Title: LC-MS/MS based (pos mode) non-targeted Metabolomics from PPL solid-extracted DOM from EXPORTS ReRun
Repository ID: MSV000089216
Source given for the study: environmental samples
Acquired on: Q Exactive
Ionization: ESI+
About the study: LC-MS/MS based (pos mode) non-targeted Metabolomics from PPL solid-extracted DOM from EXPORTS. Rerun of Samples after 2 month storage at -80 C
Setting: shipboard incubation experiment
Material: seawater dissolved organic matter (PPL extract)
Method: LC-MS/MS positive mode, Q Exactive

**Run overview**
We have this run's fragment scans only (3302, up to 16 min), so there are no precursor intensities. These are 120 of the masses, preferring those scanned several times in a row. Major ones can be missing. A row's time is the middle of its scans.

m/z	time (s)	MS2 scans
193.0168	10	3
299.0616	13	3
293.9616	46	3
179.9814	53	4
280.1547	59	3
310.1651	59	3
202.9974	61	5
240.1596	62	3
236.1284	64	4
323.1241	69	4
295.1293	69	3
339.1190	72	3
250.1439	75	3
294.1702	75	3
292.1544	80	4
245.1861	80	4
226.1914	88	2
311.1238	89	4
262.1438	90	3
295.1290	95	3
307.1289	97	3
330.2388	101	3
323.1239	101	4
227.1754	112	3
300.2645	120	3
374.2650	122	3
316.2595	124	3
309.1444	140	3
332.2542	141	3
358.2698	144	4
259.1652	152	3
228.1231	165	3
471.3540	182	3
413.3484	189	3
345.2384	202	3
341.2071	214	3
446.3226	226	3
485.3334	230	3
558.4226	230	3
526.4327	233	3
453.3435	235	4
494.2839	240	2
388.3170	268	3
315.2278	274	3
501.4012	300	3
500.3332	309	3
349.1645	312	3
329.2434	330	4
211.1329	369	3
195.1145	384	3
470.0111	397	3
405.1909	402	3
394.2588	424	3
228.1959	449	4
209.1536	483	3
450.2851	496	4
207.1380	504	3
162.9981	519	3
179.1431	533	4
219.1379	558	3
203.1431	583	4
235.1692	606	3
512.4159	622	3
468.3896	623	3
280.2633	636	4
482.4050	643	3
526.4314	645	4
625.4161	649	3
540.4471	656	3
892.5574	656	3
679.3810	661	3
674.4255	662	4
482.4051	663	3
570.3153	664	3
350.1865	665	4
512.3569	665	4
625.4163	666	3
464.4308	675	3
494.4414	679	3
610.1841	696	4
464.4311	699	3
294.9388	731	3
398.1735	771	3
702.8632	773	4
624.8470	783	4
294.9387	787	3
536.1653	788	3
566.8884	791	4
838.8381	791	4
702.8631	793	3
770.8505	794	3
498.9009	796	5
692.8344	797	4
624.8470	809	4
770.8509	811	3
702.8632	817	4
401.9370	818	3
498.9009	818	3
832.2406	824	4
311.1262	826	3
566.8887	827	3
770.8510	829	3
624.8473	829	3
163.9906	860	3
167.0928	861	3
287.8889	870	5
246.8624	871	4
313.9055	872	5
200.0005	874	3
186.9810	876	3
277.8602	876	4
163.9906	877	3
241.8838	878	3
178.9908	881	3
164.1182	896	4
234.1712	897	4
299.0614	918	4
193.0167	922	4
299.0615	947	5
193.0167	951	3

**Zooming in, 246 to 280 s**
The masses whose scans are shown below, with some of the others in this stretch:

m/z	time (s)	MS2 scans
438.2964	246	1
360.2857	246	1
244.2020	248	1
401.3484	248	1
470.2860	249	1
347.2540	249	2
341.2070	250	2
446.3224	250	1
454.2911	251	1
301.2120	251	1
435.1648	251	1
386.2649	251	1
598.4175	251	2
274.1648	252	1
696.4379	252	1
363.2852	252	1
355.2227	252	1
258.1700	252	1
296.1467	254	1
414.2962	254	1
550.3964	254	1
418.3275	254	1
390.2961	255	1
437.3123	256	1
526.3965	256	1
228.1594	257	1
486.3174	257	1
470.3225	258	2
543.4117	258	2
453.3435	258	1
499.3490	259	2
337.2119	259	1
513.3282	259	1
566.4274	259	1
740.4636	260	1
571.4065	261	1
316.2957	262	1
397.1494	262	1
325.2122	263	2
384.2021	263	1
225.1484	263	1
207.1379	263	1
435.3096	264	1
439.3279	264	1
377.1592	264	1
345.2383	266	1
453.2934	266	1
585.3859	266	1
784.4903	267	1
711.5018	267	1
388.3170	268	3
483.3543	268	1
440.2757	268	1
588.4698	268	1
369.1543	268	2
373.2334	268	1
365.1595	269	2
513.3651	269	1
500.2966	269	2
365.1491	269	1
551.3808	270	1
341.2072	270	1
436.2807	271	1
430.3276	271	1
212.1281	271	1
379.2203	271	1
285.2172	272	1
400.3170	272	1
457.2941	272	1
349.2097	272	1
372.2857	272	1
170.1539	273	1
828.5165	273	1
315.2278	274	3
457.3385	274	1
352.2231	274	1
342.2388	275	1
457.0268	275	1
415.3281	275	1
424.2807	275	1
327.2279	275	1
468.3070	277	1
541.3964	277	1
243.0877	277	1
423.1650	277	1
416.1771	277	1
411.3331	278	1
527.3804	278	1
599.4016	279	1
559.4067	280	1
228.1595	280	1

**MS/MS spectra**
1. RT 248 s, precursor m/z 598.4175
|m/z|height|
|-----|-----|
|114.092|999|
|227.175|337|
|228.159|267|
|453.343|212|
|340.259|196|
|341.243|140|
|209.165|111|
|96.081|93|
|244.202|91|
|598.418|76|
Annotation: Likely formula C30H55N5O7 ([M+H]+, ion C30H56N5O7+). Likely class: Fatty Acyls.
Fragment ions:
- 598.418 = precursor
- 453.343 = C24H45N4O4+ (C6H11NO3 lost)
- 341.243 = C16H31N5O3+•
- 244.202 = C12H26N3O2+
- 228.159 = C12H22NO3+
- 227.175 = C12H23N2O2+
- 209.165 = C12H21N2O+
- 114.092 = C6H12NO+
- 96.081 = C6H10N+
Ranked candidates for C30H55N5O7 [M+H]+:
- NC(=O)CCCCCNC(=O)CCCCCNC(=O)CCCCCNC(=O)CCCCCNC(=O)CCCCC(=O)O (in silico) 10%
- something else 90%

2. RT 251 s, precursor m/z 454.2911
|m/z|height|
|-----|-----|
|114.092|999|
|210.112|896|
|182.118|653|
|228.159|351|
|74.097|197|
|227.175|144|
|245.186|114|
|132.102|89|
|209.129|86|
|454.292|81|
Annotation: Likely formula C23H39N3O6 ([M+H]+, ion C23H40N3O6+).
Fragment ions:
- 454.292 = precursor
- 228.159 = C12H22NO3+
- 227.175 = C12H23N2O2+
- 210.112 = C11H16NO3+
- 209.129 = C11H17N2O2+
- 182.118 = C10H16NO2+
- 132.102 = C6H14NO2+
- 114.092 = C6H12NO+
- 74.097 = C4H12N+
Ranked candidates for C23H39N3O6 [M+H]+:
- CC1CC(=O)N(CCCCCC(=O)NCCCCCC(=O)NCCCCCC(=O)O)C1=O (in silico) 11%
- something else 89%

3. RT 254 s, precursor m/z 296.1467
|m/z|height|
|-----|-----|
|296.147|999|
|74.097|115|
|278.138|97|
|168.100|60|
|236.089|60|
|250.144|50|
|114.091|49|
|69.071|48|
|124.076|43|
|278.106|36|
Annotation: Composition C13H23NNaO5+; not identified further. Another ion of the same compound would help confirm this.
Fragment ions:
- 296.147 = precursor
- 236.089 = C10H15NNaO4+ (C3H8O lost)
- 168.100 = C7H15NNaO2+ (C6H8O3 lost)
- 124.076 = C7H10NO+ (C6H13NaO4 lost)
- 114.091 = C6H12NO+ (C7H11NaO4 lost)
- 74.097 = C4H12N+
- 69.071 = C5H9+

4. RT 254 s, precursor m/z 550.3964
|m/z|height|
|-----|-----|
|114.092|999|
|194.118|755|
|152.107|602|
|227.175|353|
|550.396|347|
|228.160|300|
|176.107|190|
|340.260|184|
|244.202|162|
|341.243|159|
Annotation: Likely formula C29H51N5O5 ([M+H]+, ion C29H52N5O5+).
Fragment ions:
- 550.396 = precursor
- 341.243 = C16H31N5O3+•
- 340.260 = C18H34N3O3+
- 244.202 = C12H26N3O2+
- 228.160 = C12H22NO3+
- 227.175 = C12H23N2O2+
- 194.118 = C11H16NO2+
- 176.107 = C11H14NO+
- 152.107 = C9H14NO+
- 114.092 = C6H12NO+

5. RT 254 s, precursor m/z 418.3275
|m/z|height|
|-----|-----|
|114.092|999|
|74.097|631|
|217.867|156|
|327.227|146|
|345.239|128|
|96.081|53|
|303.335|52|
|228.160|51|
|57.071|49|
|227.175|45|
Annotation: Ion formula probably C21H44N3O5+.
Fragment ions:
- 345.239 = C17H33N2O5+ (C4H11N lost)
- 228.160 = C12H22NO3+ (C9H22N2O2 lost)
- 227.175 = C12H23N2O2+ (C9H21NO3 lost)
- 114.092 = C6H12NO+
- 96.081 = C6H10N+
- 74.097 = C4H12N+
- 57.071 = C4H9+

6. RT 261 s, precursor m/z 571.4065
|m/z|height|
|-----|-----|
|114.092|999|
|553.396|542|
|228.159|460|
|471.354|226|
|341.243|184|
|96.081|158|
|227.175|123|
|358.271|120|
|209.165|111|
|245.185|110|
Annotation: Likely formula C29H54N4O7 ([M+H]+, ion C29H55N4O7+).
Fragment ions:
- 553.396 = C29H53N4O6+ (H2O lost)
- 358.271 = C18H36N3O4+
- 228.159 = C12H22NO3+
- 227.175 = C12H23N2O2+
- 209.165 = C12H21N2O+
- 114.092 = C6H12NO+
- 96.081 = C6H10N+
Ranked candidates for C29H54N4O7 [M+H]+:
- CC(C)(C)OC(=O)NCCCCCC(=O)NCCCCCC(=O)NCCCCCC(=O)NCCCCCC(=O)O 43%
- something else 57%

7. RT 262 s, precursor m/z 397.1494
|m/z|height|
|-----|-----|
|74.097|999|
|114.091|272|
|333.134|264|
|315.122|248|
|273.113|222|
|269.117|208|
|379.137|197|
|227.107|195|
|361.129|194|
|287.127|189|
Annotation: Likely formula C19H24O9 ([M+H]+, ion C19H25O9+).
Fragment ions:
- 361.129 = C19H21O7+ (2 H2O lost)
- 333.134 = C18H21O6+ (CH2O2 + H2O lost)
- 273.113 = C16H17O4+ (C3H8O5 lost)
- 269.117 = C17H17O3+
- 227.107 = C15H15O2+ (C4H10O7 lost)

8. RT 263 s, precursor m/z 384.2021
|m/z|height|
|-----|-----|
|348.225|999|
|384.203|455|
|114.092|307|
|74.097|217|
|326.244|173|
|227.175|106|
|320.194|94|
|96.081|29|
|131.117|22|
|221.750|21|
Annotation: Ion formula probably C19H30NO7+. This scan alone may not settle the call. Much of the strong signal is not assigned to this ion.

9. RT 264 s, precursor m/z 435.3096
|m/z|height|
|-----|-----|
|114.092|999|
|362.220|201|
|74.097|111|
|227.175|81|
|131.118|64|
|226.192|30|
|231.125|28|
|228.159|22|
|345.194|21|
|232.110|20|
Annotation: Small ions: 131.118 C6H15N2O+, 114.092 C6H12NO+, 74.097 C4H12N+. No formula scored well. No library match.

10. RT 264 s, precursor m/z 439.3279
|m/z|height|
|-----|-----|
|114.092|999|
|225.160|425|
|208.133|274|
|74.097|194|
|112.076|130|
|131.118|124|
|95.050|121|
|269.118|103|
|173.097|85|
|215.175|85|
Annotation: Small ions: 131.118 C6H15N2O+, 114.092 C6H12NO+, 112.076 C6H10NO+, 95.050 C6H7O+, 74.097 C4H12N+. No formula scored well. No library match.

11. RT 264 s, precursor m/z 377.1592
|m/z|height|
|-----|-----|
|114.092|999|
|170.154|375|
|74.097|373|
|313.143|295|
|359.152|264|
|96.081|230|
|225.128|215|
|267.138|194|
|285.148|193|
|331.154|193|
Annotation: Ion formula probably C20H25O7+. Another ion of the same compound would help confirm this.

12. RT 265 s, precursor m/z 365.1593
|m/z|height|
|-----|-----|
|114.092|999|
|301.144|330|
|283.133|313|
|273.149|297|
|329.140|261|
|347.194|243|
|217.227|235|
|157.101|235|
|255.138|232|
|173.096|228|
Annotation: Precursor loses 2 H2O to 329.140, CH2O2 + H2O to 301.144. Small ions: 173.096 C12H13O+, 157.101 C12H13+, 114.092 C6H12NO+. No formula scored well. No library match.

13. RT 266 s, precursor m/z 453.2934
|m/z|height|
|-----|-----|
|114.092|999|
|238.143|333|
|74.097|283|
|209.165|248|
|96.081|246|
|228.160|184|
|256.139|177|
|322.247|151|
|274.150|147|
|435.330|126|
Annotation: Ion formula probably C22H42N2NaO6+. Another ion of the same compound would help confirm this.
Fragment ions:
- 238.143 = C11H21NNaO3+
- 228.160 = C12H22NO3+
- 209.165 = C12H21N2O+
- 114.092 = C6H12NO+
- 96.081 = C6H10N+
- 74.097 = C4H12N+

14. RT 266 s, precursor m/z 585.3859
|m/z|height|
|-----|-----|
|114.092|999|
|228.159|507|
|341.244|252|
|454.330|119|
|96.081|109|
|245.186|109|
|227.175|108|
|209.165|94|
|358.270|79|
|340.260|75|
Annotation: Likely formula C29H52N4O8 ([M+H]+, ion C29H53N4O8+).
Fragment ions:
- 454.330 = C24H44N3O5+ (C5H9NO3 lost)
- 341.244 = C18H33N2O4+
- 340.260 = C18H34N3O3+
- 245.186 = C12H25N2O3+
- 228.159 = C12H22NO3+
- 227.175 = C12H23N2O2+
- 209.165 = C12H21N2O+
- 114.092 = C6H12NO+
- 96.081 = C6H10N+

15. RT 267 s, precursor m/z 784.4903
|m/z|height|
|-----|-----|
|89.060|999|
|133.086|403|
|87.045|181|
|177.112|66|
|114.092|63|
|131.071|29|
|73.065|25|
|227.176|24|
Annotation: Likely HO-PEG17-OH, OCCOCCOCCOCCOCCOCCOCCOCCOCCOCCOCCOCCOCCOCCOCCOCCOCCO (C34H70O18, [M+NH4]+).
Fragment ions:
- 177.112 = C8H17O4+ from *CCOCCOCCOCCO
- 133.086 = C6H13O3+ from *CCOCCOCCO
- 89.060 = C4H9O2+ from *CCOCCO
- 87.045 = C4H7O2+
Ranked candidates for C34H70O18 [M+NH4]+:
- HO-PEG17-OH, OCCOCCOCCOCCOCCOCCOCCOCCOCCOCCOCCOCCOCCOCCOCCOCCOCCO 87%
- something else 13%

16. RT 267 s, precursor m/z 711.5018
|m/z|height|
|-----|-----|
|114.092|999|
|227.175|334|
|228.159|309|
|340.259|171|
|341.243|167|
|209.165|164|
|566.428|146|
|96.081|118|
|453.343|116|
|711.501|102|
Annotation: Ion formula probably C36H67N6O8+.
Fragment ions:
- 711.501 = precursor
- 566.428 = C30H56N5O5+ (C6H11NO3 lost)
- 453.343 = C23H49O8+
- 341.243 = C16H31N5O3+•
- 228.159 = C12H22NO3+
- 227.175 = C12H23N2O2+
- 209.165 = C12H21N2O+
- 114.092 = C6H12NO+
- 96.081 = C6H10N+
Ranked candidates for C36H66N6O8 [M+H]+:
- NC(=O)CCCCCNC(=O)CCCCCNC(=O)CCCCCNC(=O)CCCCCNC(=O)CCCCCNC(=O)CCCCC(=O)O (in silico) 10%
- something else 90%

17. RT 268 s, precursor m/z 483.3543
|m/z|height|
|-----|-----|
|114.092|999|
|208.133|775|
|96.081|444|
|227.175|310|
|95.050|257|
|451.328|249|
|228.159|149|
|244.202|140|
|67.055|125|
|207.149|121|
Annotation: Likely formula C25H46N4O5 ([M+H]+, ion C25H47N4O5+).
Fragment ions:
- 451.328 = C24H43N4O4+ (CH4O lost)
- 244.202 = C12H26N3O2+
- 228.159 = C12H22NO3+
- 227.175 = C12H23N2O2+
- 208.133 = C12H18NO2+
- 207.149 = C12H19N2O+
- 114.092 = C6H12NO+
- 96.081 = C6H10N+
- 95.050 = C6H7O+
- 67.055 = C5H7+

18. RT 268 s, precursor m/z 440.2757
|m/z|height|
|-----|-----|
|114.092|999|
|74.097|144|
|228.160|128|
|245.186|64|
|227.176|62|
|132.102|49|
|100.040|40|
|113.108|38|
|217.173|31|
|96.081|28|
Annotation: Likely formula C11H17NO3 ([2M+NH4]+, ion C22H38N3O6+). Another ion of the same compound would help confirm this.
Fragment ions:
- 245.186 = C12H25N2O3+ (C10H13NO3 lost)
- 228.160 = C12H22NO3+
- 227.176 = C12H23N2O2+
- 132.102 = C6H14NO2+
- 114.092 = C6H12NO+
- 100.040 = C4H6NO2+
- 74.097 = C4H12N+

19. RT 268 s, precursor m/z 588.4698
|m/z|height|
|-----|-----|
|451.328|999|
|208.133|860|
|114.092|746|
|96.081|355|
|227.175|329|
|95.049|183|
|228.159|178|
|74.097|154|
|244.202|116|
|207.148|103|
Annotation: Small ions: 114.092 C6H12NO+, 96.081 C6H10N+, 95.049 C6H7O+. No formula scored well. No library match.

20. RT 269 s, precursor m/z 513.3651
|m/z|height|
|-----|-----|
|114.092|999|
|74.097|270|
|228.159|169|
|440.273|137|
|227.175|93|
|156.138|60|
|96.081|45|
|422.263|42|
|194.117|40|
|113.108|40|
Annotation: Likely formula C26H48N4O6 ([M+H]+, ion C26H49N4O6+).
Fragment ions:
- 228.159 = C12H22NO3+
- 227.175 = C12H23N2O2+
- 194.117 = C11H16NO2+
- 156.138 = C9H18NO+
- 114.092 = C6H12NO+
- 96.081 = C6H10N+
- 74.097 = C4H12N+
Ranked candidates for C26H48N4O6 [M+H]+:
- CCCCNC(=O)CCC(=O)NCCCCCC(=O)NCCCCCC(=O)NCCCCCC(=O)O (in silico) 7%
- CC(=O)NCCCCCC(=O)NCCCCCC(=O)NCCCCCC(=O)NCCCCCC(=O)O 5%
- something else 88%

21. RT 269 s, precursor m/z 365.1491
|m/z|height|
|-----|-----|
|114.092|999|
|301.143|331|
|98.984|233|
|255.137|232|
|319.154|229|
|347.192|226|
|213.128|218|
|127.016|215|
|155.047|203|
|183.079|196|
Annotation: Composition C12H31O8P2+; not identified further.

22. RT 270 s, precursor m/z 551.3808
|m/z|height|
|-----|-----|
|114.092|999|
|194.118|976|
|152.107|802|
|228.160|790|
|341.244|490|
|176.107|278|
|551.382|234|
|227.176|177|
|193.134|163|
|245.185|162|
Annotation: Small ions: 152.107 C9H14NO+, 114.092 C6H12NO+. Ranked ion formulas (unconfirmed): C29H51N4O6+, score 0.13. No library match.

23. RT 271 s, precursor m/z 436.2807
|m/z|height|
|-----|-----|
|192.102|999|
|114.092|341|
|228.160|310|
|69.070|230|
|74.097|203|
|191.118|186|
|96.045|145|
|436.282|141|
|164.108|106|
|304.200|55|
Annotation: Likely formula C23H37N3O5 ([M+H]+, ion C23H38N3O5+).
Fragment ions:
- 436.282 = precursor
- 228.160 = C12H22NO3+
- 192.102 = C11H14NO2+
- 191.118 = C11H15N2O+
- 164.108 = C10H14NO+
- 114.092 = C6H12NO+
- 96.045 = C5H6NO+
- 74.097 = C4H12N+
- 69.070 = C5H9+

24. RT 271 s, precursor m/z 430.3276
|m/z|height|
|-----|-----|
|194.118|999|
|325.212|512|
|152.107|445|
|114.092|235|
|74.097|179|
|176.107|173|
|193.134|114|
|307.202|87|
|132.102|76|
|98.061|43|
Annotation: Ranked ion formulas (unconfirmed): C22H44N3O5+, score 0.84. If right, neutral C22H43N3O5, [M+H]+. Assuming C22H44N3O5+: peaks explained: 194.118 C11H16NO2+, 193.134 C11H17N2O+, 176.107 C11H14NO+, 152.107 C9H14NO+, 132.102 C6H14NO2+, 114.092 C6H12NO+, 98.061 C5H8NO+, 74.097 C4H12N+. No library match.

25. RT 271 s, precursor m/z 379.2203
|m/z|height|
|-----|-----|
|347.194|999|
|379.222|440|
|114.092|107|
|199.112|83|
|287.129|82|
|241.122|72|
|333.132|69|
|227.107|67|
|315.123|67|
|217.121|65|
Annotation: Small ions: 114.092 C6H12NO+. No formula scored well. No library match.

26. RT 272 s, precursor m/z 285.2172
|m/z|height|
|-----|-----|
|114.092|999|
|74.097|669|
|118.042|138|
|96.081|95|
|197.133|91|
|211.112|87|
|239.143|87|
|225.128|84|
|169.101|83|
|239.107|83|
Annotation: Ranked ion formulas (unconfirmed): C15H29N2O3+, score 0.55. If right, neutral C15H28N2O3, [M+H]+. Assuming C15H29N2O3+: assigned product ions: 114.092 C6H12NO+, 96.081 C6H10N+, 74.097 C4H12N+. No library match.

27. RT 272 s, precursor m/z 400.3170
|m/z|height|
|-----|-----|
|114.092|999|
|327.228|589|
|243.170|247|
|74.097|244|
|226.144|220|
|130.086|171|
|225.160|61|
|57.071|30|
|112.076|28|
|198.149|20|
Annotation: Ion formula probably C21H42N3O4+.
Fragment ions:
- 243.170 = C12H23N2O3+ (C9H19NO lost)
- 226.144 = C12H20NO3+ (C9H22N2O lost)
- 225.160 = C12H21N2O2+ (C9H21NO2 lost)
- 130.086 = C6H12NO2+
- 114.092 = C6H12NO+
- 74.097 = C4H12N+

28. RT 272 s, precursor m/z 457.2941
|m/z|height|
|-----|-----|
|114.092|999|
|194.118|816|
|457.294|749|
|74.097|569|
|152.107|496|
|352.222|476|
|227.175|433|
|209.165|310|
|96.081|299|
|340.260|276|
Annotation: Small ions: 152.107 C9H14NO+, 114.092 C6H12NO+, 96.081 C6H10N+, 74.097 C4H12N+. No formula scored well. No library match.

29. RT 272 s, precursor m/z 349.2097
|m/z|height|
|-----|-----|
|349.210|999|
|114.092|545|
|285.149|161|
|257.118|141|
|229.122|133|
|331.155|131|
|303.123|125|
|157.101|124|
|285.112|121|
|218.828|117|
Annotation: Likely formula C17H30N2O4 ([M+Na]+, ion C17H30N2NaO4+). Another ion of the same compound would help confirm this.
Fragment ions:
- 349.210 = precursor
- 157.101 = C12H13+
- 114.092 = C6H12NO+

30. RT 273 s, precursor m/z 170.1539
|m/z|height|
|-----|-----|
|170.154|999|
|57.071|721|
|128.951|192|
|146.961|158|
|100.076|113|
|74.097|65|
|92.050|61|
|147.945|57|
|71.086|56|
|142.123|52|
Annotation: Likely formula C10H19NO ([M+H]+, ion C10H20NO+).
Fragment ions:
- 170.154 = precursor
- 142.123 = C8H16NO+ (C2H4 lost)
- 100.076 = C5H10NO+ (C5H10 lost)
- 74.097 = C4H12N+ (C6H8O lost)
- 71.086 = C5H11+ (C5H9NO lost)
- 57.071 = C4H9+ (C6H11NO lost)

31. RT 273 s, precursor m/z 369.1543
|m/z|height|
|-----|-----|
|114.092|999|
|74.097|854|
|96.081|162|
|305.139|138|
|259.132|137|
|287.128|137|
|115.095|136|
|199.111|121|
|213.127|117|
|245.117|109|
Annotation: Likely formula C18H24O8 ([M+H]+, ion C18H25O8+). Much of the strong signal is not assigned to this ion.

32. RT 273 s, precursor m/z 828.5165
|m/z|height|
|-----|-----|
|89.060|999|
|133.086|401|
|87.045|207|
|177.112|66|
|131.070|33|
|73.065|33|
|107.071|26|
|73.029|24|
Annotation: Likely OCCOCCOCCOCCOCCOCCOCCOCCOCCOCCOCCOCCOCCOCCOCCOCCOCCOCCO (C36H74O19, [M+NH4]+). Likely class: Organooxygen compounds.
Fragment ions:
- 177.112 = C8H17O4+ from *CCOCCOCCOCCO
- 133.086 = C6H13O3+ from *CCOCCOCCO
- 89.060 = C4H9O2+ from *CCOCCO
- 87.045 = C4H7O2+
Ranked candidates for C36H74O19 [M+NH4]+:
- OCCOCCOCCOCCOCCOCCOCCOCCOCCOCCOCCOCCOCCOCCOCCOCCOCCOCCO 70%
- something else 30%

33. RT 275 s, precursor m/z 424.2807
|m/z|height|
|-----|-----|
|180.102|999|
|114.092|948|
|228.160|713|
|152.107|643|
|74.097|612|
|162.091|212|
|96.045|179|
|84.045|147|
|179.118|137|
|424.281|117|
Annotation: Composition C22H38N3O5+; not identified further.
Fragment ions:
- 424.281 = precursor
- 228.160 = C12H22NO3+ (C10H16N2O2 lost)
- 180.102 = C10H14NO2+
- 179.118 = C10H15N2O+
- 162.091 = C10H12NO+
- 152.107 = C9H14NO+
- 114.092 = C6H12NO+
- 96.045 = C5H6NO+
- 84.045 = C4H6NO+
- 74.097 = C4H12N+

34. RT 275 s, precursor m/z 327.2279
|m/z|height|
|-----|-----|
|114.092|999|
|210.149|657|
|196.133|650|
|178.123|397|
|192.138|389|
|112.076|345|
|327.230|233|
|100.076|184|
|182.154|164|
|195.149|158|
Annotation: Appears at about the same time as scan 29, and together they fit one molecule, C17H30N2O4, as [M+Na]+ there and [M+H]+ here. The ion is then C17H31N2O4+.
Fragment ions:
- 327.230 = precursor
- 210.149 = C12H20NO2+ (C5H11NO2 lost)
- 196.133 = C11H18NO2+ (C6H13NO2 lost)
- 195.149 = C11H19N2O+ (C6H12O3 lost)
- 192.138 = C12H18NO+ (C5H13NO3 lost)
- 182.154 = C11H20NO+ (C6H11NO3 lost)
- 178.123 = C11H16NO+ (C6H15NO3 lost)
- 114.092 = C6H12NO+
- 112.076 = C6H10NO+
- 100.076 = C5H10NO+

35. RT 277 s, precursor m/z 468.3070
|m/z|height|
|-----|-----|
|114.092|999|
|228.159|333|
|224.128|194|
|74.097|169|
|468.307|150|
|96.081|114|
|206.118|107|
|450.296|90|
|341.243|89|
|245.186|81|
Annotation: Composition C24H42N3O6+; not identified further. Possibly formed in the source.
Fragment ions:
- 468.307 = precursor
- 341.243 = C18H33N2O4+ (C6H9NO2 lost)
- 245.186 = C12H25N2O3+
- 228.159 = C12H22NO3+
- 224.128 = C12H18NO3+
- 206.118 = C12H16NO2+
- 114.092 = C6H12NO+
- 96.081 = C6H10N+
- 74.097 = C4H12N+

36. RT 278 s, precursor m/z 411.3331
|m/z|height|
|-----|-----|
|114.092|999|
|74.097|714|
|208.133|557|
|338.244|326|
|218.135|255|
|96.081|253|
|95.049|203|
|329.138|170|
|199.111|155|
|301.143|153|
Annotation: Small ions: 114.092 C6H12NO+, 96.081 C6H10N+, 95.049 C6H7O+, 74.097 C4H12N+. Ranked ion formulas (unconfirmed): C22H43N4O3+, score 0.36. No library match.

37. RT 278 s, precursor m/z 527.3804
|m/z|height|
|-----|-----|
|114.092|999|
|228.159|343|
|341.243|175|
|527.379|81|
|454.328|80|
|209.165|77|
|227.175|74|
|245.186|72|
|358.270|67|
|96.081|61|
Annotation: Likely formula C27H50N4O6 ([M+H]+, ion C27H51N4O6+). Likely class: Fatty Acyls.
Fragment ions:
- 527.379 = precursor
- 454.328 = C24H44N3O5+ (C3H7NO lost)
- 358.270 = C18H36N3O4+ (C9H15NO2 lost)
- 245.186 = C12H25N2O3+
- 228.159 = C12H22NO3+
- 209.165 = C12H21N2O+
- 114.092 = C6H12NO+
- 96.081 = C6H10N+
Ranked candidates for C27H50N4O6 [M+H]+:
- CCC(=O)NCCCCCC(=O)NCCCCCC(=O)NCCCCCC(=O)NCCCCCC(=O)O (in silico) 22%
- something else 78%

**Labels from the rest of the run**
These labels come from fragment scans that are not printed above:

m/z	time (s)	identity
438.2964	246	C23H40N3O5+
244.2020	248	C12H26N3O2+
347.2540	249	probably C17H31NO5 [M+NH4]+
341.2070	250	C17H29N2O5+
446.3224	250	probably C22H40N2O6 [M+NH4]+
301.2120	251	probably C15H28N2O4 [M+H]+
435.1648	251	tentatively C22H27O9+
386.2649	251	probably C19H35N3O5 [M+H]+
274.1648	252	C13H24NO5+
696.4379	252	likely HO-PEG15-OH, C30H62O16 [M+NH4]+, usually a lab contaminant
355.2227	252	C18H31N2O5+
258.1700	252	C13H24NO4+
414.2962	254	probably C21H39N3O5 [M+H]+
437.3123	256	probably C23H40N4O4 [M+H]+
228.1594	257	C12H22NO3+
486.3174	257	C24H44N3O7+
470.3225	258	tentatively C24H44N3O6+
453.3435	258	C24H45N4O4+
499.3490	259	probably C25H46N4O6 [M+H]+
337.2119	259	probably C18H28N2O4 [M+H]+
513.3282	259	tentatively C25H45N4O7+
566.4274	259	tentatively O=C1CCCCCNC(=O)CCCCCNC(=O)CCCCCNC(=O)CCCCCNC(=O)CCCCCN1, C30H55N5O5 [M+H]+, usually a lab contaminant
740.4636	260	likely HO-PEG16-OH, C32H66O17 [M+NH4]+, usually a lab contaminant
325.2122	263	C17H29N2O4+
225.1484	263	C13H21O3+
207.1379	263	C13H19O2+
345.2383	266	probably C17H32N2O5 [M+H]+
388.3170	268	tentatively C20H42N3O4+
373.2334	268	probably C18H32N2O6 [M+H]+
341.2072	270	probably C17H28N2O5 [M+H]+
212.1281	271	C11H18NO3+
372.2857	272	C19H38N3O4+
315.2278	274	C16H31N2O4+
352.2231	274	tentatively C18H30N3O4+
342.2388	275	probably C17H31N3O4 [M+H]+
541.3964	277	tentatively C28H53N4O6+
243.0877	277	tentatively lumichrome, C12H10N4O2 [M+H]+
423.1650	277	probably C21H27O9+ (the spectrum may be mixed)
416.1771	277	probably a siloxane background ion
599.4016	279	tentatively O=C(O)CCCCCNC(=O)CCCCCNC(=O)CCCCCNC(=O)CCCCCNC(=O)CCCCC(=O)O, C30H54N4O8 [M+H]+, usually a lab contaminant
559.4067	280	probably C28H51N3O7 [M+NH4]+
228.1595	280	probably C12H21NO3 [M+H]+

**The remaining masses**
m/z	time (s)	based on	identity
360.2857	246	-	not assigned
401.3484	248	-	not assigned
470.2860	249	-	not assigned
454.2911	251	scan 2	probably C23H39N3O6 [M+H]+
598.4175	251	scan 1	probably C30H55N5O7 [M+H]+
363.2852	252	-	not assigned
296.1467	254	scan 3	probably C13H23NNaO5+
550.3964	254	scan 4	probably C29H51N5O5 [M+H]+
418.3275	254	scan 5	tentatively C21H44N3O5+
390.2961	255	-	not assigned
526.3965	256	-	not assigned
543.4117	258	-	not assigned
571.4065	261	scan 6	probably C29H54N4O7 [M+H]+
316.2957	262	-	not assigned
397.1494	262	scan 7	probably C19H24O9 [M+H]+
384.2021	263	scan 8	tentatively C19H30NO7+ (the spectrum may be mixed)
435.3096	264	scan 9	not assigned
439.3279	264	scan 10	not assigned
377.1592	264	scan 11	tentatively C20H25O7+
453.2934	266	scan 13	tentatively C22H42N2NaO6+
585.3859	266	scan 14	probably C29H52N4O8 [M+H]+
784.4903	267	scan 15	likely HO-PEG17-OH, C34H70O18 [M+NH4]+, usually a lab contaminant
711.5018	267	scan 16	tentatively C36H67N6O8+
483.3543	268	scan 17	probably C25H46N4O5 [M+H]+
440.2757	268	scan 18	probably C11H17NO3 [2M+NH4]+
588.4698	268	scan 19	not assigned
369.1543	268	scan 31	probably C18H24O8 [M+H]+ (the spectrum may be mixed)
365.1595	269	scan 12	not assigned
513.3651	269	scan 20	probably C26H48N4O6 [M+H]+
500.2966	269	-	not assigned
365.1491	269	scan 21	probably C12H31O8P2+
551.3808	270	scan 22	not assigned
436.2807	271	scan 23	probably C23H37N3O5 [M+H]+
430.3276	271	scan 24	not assigned
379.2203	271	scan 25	not assigned
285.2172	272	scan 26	not assigned
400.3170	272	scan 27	tentatively C21H42N3O4+
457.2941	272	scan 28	not assigned
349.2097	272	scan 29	probably C17H30N2O4 [M+Na]+
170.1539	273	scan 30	probably C10H19NO [M+H]+
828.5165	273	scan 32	likely OCCOCCOCCOCCOCCOCCOCCOCCOCCOCCOCCOCCOCCOCCOCCOCCOCCOCCO, C36H74O19 [M+NH4]+, usually a lab contaminant
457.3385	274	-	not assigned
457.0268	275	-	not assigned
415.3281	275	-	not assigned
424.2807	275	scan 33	C22H38N3O5+
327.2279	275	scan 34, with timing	probably [M+H]+ of the molecule that gives 349.2097 (C17H30N2O4)
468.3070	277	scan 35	C24H42N3O6+
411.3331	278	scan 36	not assigned
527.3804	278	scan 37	probably C27H50N4O6 [M+H]+

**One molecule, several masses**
- At 272 s, 2 masses probably come from one molecule, C17H30N2O4: 349.2097 [M+Na]+ and 327.2279 [M+H]+.